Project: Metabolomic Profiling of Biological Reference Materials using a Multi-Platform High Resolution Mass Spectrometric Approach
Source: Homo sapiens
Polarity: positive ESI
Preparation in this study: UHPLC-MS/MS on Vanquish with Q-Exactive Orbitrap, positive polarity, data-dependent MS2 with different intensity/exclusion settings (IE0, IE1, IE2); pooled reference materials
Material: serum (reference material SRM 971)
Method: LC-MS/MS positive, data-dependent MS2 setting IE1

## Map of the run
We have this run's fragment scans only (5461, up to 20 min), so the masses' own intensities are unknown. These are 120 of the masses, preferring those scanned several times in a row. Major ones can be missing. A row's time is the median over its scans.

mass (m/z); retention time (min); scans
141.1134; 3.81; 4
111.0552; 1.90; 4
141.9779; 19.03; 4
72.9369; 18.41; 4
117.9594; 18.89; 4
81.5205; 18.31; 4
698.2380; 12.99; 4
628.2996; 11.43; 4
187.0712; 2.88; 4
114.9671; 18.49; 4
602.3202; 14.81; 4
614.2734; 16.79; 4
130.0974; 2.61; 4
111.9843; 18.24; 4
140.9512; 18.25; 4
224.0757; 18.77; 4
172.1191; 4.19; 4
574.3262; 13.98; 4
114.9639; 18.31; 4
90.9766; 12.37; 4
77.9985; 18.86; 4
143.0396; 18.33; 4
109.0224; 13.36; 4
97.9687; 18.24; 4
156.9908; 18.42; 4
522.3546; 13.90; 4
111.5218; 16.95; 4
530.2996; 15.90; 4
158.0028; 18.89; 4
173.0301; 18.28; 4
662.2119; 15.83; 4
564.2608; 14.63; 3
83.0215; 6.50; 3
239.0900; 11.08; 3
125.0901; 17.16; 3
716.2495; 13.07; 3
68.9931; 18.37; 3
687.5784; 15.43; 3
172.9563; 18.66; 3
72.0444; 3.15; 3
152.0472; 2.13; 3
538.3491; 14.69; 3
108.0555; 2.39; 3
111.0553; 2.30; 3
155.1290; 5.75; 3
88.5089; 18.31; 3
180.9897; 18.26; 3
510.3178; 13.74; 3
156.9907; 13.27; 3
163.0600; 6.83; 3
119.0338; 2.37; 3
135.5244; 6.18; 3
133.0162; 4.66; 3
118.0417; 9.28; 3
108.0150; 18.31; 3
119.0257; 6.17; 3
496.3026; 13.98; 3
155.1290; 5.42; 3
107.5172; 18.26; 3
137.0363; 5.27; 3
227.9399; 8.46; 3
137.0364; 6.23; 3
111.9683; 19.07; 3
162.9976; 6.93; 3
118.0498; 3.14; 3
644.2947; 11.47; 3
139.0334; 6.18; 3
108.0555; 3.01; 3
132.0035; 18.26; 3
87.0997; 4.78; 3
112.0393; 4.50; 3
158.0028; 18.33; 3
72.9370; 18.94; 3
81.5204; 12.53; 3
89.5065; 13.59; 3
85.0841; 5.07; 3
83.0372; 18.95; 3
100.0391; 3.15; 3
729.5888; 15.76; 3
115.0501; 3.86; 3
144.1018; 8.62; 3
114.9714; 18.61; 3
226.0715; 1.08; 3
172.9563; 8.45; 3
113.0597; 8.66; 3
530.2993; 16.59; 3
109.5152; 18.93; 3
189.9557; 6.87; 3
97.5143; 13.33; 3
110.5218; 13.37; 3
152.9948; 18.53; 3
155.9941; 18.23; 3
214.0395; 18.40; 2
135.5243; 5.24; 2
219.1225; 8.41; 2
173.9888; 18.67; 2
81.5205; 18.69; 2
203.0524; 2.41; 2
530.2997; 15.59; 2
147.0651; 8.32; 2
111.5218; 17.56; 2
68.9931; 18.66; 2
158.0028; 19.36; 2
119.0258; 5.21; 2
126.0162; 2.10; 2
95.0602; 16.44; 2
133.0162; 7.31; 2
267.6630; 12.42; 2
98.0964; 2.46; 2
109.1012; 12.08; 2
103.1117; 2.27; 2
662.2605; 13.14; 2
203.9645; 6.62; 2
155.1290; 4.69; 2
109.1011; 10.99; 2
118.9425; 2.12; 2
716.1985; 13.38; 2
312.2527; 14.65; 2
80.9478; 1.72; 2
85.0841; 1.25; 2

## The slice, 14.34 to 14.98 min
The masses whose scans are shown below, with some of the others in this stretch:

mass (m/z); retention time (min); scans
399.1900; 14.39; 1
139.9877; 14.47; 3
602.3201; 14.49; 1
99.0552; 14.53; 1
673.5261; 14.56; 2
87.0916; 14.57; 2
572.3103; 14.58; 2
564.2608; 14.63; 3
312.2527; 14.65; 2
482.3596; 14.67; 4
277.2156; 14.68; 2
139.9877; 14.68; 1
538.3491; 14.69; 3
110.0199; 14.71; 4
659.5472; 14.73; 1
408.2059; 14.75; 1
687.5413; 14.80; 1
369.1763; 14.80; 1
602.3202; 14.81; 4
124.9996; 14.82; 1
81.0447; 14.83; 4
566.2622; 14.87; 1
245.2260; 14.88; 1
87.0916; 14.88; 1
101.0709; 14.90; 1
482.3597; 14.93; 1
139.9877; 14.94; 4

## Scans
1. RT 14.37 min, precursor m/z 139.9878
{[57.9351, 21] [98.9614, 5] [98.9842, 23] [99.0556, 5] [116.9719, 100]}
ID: Reads as inorganic or metal-containing ion.

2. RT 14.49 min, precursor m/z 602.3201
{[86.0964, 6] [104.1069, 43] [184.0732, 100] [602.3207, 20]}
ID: Ranked ion formulas (unconfirmed): C33H45N3NaO6+ 0.09. Small ions: 104.1069 C5H14NO+, 86.0964 C5H12N+.

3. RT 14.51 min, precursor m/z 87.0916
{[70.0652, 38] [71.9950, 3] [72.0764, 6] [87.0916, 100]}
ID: Ion C4H11N2+, likely [M+H]+ of C4H10N2; structure open.
Candidates for C4H10N2 [M+H]+, with the chance of each: 3-iminobutan-2-amine, CC(=N)C(C)N: 37%; 2-methylcyclopropane-1,1-diamine, CC1CC1(N)N: 5%; other: 58%
Annotated peaks: m/z 87.0916 C4H11N2+ (precursor); m/z 70.0652 C4H8N+ (loss of NH3)

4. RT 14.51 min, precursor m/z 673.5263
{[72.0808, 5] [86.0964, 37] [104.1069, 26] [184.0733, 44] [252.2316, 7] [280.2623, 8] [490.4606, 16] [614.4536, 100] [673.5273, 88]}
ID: Lipid SM 32:2;O2 (C37H73N2O6P, [M+H]+); chains and positions are not fixed.
Annotated peaks: m/z 673.5273 C37H74N2O6P+ (precursor); m/z 614.4536 C34H65NO6P+ (loss of C3H9N); m/z 490.4606 C32H60NO2+; m/z 280.2623 C18H34NO+; m/z 252.2316 C16H30NO+; m/z 184.0733 C5H15NO4P+; m/z 104.1069 C5H14NO+; m/z 86.0964 C5H12N+; m/z 72.0808 C4H10N+

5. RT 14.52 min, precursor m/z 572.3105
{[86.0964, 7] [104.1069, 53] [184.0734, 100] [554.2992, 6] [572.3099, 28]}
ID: Ranked ion formulas (unconfirmed): C34H42N3O5+ 0.29. Small ions: 104.1069 C5H14NO+, 86.0964 C5H12N+.

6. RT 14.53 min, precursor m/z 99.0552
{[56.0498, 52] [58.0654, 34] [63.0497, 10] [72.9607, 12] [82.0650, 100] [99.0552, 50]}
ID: Best ion formula, uncertain: C4H7N2O+.

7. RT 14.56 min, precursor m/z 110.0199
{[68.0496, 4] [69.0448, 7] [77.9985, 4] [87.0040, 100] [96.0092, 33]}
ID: Reads as inorganic or metal-containing ion. This scan alone may not settle the call.

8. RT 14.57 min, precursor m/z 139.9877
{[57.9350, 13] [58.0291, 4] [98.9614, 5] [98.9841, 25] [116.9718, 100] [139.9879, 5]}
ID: Reads as inorganic or metal-containing ion.

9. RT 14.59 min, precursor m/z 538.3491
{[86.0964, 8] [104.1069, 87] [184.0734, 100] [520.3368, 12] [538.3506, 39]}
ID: Lipid LPC 18:1;O (C26H52NO8P, [M+H]+); chains and positions are not fixed.
Annotated peaks: m/z 538.3506 C26H53NO8P+ (precursor); m/z 184.0734 C5H15NO4P+; m/z 104.1069 C5H14NO+; m/z 86.0964 C5H12N+

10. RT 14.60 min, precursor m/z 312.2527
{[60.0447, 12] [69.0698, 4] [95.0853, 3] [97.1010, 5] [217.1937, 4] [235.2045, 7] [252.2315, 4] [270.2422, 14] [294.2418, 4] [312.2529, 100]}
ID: Composition C18H34NO3+; not identified further.
Annotated peaks: m/z 312.2529 C18H34NO3+ (precursor); m/z 294.2418 C18H32NO2+ (loss of H2O); m/z 270.2422 C16H32NO2+ (loss of C2H2O); m/z 252.2315 C16H30NO+ (loss of C2H4O2); m/z 97.1010 C7H13+; m/z 95.0853 C7H11+; m/z 69.0698 C5H9+; m/z 60.0447 C2H6NO+

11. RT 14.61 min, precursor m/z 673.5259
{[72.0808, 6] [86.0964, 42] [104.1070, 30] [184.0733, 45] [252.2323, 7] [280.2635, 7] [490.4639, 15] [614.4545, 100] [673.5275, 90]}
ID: Lipid SM 32:2;O2 (C37H73N2O6P, [M+H]+); chains and positions are not fixed.
Annotated peaks: m/z 673.5275 C37H74N2O6P+ (precursor); m/z 614.4545 C34H65NO6P+ (loss of C3H9N); m/z 280.2635 C18H34NO+; m/z 252.2323 C16H30NO+; m/z 184.0733 C5H15NO4P+; m/z 104.1070 C5H14NO+; m/z 86.0964 C5H12N+; m/z 72.0808 C4H10N+

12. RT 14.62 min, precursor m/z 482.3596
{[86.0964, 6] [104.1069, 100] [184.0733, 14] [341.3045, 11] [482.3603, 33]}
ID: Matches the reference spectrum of LPC O-16:0: C24H52NO6P, ion [M+H]+. Branching and the place of the chain on the backbone are not determined.
Annotated peaks: m/z 482.3603 C24H53NO6P+ (precursor); m/z 184.0733 C5H15NO4P+; m/z 104.1069 C5H14NO+; m/z 86.0964 C5H12N+

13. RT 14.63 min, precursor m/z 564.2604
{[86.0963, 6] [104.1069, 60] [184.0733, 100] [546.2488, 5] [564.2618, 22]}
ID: Ranked ion formulas (unconfirmed): C32H38NO8+ 0.44. Small ions: 104.1069 C5H14NO+, 86.0963 C5H12N+.

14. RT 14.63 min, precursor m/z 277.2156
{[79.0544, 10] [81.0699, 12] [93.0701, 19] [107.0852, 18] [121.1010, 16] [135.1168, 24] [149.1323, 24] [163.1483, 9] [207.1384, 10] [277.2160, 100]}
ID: Composition C18H29O2+; not identified further.
Annotated peaks: m/z 277.2160 C18H29O2+ (precursor); m/z 207.1384 C13H19O2+ (loss of C5H10); m/z 163.1483 C12H19+; m/z 149.1323 C11H17+; m/z 135.1168 C10H15+; m/z 121.1010 C9H13+; m/z 107.0852 C8H11+; m/z 93.0701 C7H9+; m/z 81.0699 C6H9+; m/z 79.0544 C6H7+

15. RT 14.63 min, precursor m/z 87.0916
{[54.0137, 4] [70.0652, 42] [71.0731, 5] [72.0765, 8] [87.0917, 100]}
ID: Ion C4H11N2+, likely [M+H]+ of C4H10N2; structure open.
Candidates for C4H10N2 [M+H]+, with the chance of each: Piperazine, C1CNCCN1: 17%; 1-Aminopyrrolidine, NN1CCCC1: 12%; other: 71%
Annotated peaks: m/z 87.0917 C4H11N2+ (precursor); m/z 70.0652 C4H8N+ (loss of NH3)

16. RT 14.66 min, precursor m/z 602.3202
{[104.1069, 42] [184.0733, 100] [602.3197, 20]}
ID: Ranked ion formulas (unconfirmed): C26H54NO10P2+ 0.67; C35H44N3O6+ 0.09. Top candidate: [M+H]+ of C26H53NO10P2. If C26H54NO10P2+: assigned ions: 184.0733 C5H15NO4P+, 104.1069 C5H14NO+.

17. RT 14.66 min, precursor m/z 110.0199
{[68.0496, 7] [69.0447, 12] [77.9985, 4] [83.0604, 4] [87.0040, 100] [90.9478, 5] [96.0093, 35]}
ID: Reads as inorganic or metal-containing ion. This scan alone may not settle the call.

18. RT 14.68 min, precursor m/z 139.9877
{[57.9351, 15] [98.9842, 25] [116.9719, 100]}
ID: Reads as inorganic or metal-containing ion.

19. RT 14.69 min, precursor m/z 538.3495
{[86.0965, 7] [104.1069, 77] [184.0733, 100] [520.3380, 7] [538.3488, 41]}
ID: Lipid LPC 18:1;O (C26H52NO8P, [M+H]+); chains and positions are not fixed.
Annotated peaks: m/z 538.3488 C26H53NO8P+ (precursor); m/z 520.3380 C26H51NO7P+ (loss of H2O); m/z 184.0733 C5H15NO4P+; m/z 104.1069 C5H14NO+; m/z 86.0965 C5H12N+

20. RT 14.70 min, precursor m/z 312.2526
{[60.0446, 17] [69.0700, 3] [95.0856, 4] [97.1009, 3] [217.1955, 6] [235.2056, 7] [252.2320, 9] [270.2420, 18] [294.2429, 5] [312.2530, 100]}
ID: Composition C18H34NO3+; not identified further.
Annotated peaks: m/z 312.2530 C18H34NO3+ (precursor); m/z 294.2429 C18H32NO2+ (loss of H2O); m/z 270.2420 C16H32NO2+ (loss of C2H2O); m/z 252.2320 C16H30NO+ (loss of C2H4O2); m/z 235.2056 C16H27O+ (loss of C2H7NO2); m/z 217.1955 C16H25+; m/z 97.1009 C7H13+; m/z 95.0856 C7H11+; m/z 69.0700 C5H9+; m/z 60.0446 C2H6NO+

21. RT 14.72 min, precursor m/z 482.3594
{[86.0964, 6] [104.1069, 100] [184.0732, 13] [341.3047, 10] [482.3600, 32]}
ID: C24H52NO6P, seen as [M+H]+: LPC O-16:0.
Annotated peaks: m/z 482.3600 C24H53NO6P+ (precursor); m/z 184.0732 C5H15NO4P+; m/z 104.1069 C5H14NO+; m/z 86.0964 C5H12N+

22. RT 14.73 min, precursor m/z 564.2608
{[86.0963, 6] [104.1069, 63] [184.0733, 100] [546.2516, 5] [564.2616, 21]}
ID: Small ions: 104.1069 C5H14NO+, 86.0963 C5H12N+.

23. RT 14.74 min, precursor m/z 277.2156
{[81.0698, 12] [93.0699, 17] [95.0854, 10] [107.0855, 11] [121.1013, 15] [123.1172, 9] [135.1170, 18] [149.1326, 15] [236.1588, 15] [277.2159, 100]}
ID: Composition C18H29O2+; not identified further.
Annotated peaks: m/z 277.2159 C18H29O2+ (precursor); m/z 149.1326 C11H17+; m/z 135.1170 C10H15+; m/z 123.1172 C9H15+; m/z 121.1013 C9H13+; m/z 107.0855 C8H11+; m/z 95.0854 C7H11+; m/z 93.0699 C7H9+; m/z 81.0698 C6H9+

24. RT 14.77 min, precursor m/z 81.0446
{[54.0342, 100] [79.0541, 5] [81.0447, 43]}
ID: Composition C4H5N2+; not identified further. This scan alone may not settle the call.
Candidates for C4H4N2 [M+H]+, with the chance of each: Pyrimidine, c1cncnc1: 14%; Pyrazine, c1cnccn1: 11%; Pyridazine, c1ccnnc1: 3%; other: 72%
Annotated peaks: m/z 81.0447 C4H5N2+ (precursor); m/z 54.0342 C3H4N+ (loss of HCN)

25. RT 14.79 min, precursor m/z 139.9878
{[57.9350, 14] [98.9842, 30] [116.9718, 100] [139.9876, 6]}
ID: Reads as inorganic or metal-containing ion.

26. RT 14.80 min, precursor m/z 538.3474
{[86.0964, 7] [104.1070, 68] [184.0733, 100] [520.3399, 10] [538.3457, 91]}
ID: Small ions: 104.1070 C5H14NO+, 86.0964 C5H12N+.

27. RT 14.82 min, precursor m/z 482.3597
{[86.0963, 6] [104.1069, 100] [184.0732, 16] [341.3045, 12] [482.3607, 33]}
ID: Lipid LPC O-16:0 (C24H52NO6P, [M+H]+), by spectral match.
Annotated peaks: m/z 482.3607 C24H53NO6P+ (precursor); m/z 184.0732 C5H15NO4P+; m/z 104.1069 C5H14NO+; m/z 86.0963 C5H12N+

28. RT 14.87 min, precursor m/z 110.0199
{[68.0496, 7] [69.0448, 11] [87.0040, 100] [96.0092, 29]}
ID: Reads as inorganic or metal-containing ion. This scan alone may not settle the call.

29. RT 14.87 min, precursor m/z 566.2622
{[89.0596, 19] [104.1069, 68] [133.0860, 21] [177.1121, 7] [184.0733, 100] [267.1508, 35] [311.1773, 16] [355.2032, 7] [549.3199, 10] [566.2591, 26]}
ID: Ranked ion formulas (unconfirmed): C28H41ClN3O7+ 0.08. Small ions: 133.0860 C6H13O3+, 104.1069 C5H14NO+, 89.0596 C4H9O2+.

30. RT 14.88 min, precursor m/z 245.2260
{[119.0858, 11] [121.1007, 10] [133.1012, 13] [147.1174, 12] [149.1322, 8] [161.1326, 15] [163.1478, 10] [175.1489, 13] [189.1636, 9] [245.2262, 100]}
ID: Composition C18H29+; not identified further.
Candidates for C18H30O [M+H-H2O]+, with the chance of each: octadeca-7,9,12,15-tetraen-6-ol, CCC=CCC=CCC=CC=CC(O)CCCCC: 44%; octadeca-3,6,10,12-tetraen-9-ol, CCC=CCC=CCC(O)C=CC=CCCCCC: 6%; octadeca-4,6,9,12-tetraen-3-ol, CCCCCC=CCC=CCC=CC=CC(O)CC: 4%; other: 46%
Annotated peaks: m/z 245.2262 C18H29+ (precursor); m/z 189.1636 C14H21+ (loss of C4H8); m/z 175.1489 C13H19+ (loss of C5H10); m/z 163.1478 C12H19+ (loss of C6H10); m/z 161.1326 C12H17+ (loss of C6H12); m/z 149.1322 C11H17+ (loss of C7H12); m/z 147.1174 C11H15+ (loss of C7H14); m/z 133.1012 C10H13+; m/z 121.1007 C9H13+; m/z 119.0858 C9H11+

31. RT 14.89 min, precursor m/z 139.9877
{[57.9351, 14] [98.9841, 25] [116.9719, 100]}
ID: Reads as inorganic or metal-containing ion.

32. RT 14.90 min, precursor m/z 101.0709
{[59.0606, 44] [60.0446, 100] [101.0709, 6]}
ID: Composition C4H9N2O+; not identified further.
Annotated peaks: m/z 101.0709 C4H9N2O+ (precursor); m/z 60.0446 C2H6NO+ (loss of C2H3N); m/z 59.0606 C2H7N2+ (loss of C2H2O)

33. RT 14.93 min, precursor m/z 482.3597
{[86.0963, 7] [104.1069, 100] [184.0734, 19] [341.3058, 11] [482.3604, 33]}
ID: [M+H]+ of LPC O-16:0, C24H52NO6P; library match, given at the level the spectrum supports. Branching and the place of the chain on the backbone are not determined.
Annotated peaks: m/z 482.3604 C24H53NO6P+ (precursor); m/z 184.0734 C5H15NO4P+; m/z 104.1069 C5H14NO+; m/z 86.0963 C5H12N+

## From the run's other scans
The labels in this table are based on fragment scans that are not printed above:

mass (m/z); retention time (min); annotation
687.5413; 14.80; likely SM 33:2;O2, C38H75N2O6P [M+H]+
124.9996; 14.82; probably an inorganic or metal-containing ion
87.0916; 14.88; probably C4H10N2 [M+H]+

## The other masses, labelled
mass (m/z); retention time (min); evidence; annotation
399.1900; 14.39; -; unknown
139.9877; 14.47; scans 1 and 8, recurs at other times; probably an inorganic or metal-containing ion (perhaps background, or a peak's tail)
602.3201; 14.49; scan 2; unknown
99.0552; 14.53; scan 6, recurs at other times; tentatively C4H7N2O+ (perhaps background, or a peak's tail)
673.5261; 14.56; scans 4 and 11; SM 32:2;O2, C37H73N2O6P [M+H]+
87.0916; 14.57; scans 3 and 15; probably C4H10N2 [M+H]+
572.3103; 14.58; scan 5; unknown
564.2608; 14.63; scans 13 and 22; unknown
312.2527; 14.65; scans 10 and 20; C18H34NO3+
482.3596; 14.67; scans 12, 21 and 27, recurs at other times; putatively LPC O-16:0, C24H52NO6P [M+H]+ (perhaps background, or a peak's tail)
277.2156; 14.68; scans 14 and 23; C18H29O2+
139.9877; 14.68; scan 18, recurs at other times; probably an inorganic or metal-containing ion (perhaps background, or a peak's tail)
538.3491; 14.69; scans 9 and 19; LPC 18:1;O, C26H52NO8P [M+H]+
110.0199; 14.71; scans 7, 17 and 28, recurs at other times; probably an inorganic or metal-containing ion (perhaps background, or a peak's tail)
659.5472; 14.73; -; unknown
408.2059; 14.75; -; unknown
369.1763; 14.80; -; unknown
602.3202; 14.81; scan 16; unknown
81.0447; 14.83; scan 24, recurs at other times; probably C4H5N2+ (perhaps background, or a peak's tail)
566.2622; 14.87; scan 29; unknown
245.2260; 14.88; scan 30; C18H29+
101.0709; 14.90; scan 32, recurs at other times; C4H9N2O+ (perhaps background, or a peak's tail)
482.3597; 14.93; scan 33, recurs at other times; putatively LPC O-16:0, C24H52NO6P [M+H]+ (perhaps background, or a peak's tail)
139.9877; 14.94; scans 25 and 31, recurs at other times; probably an inorganic or metal-containing ion (perhaps background, or a peak's tail)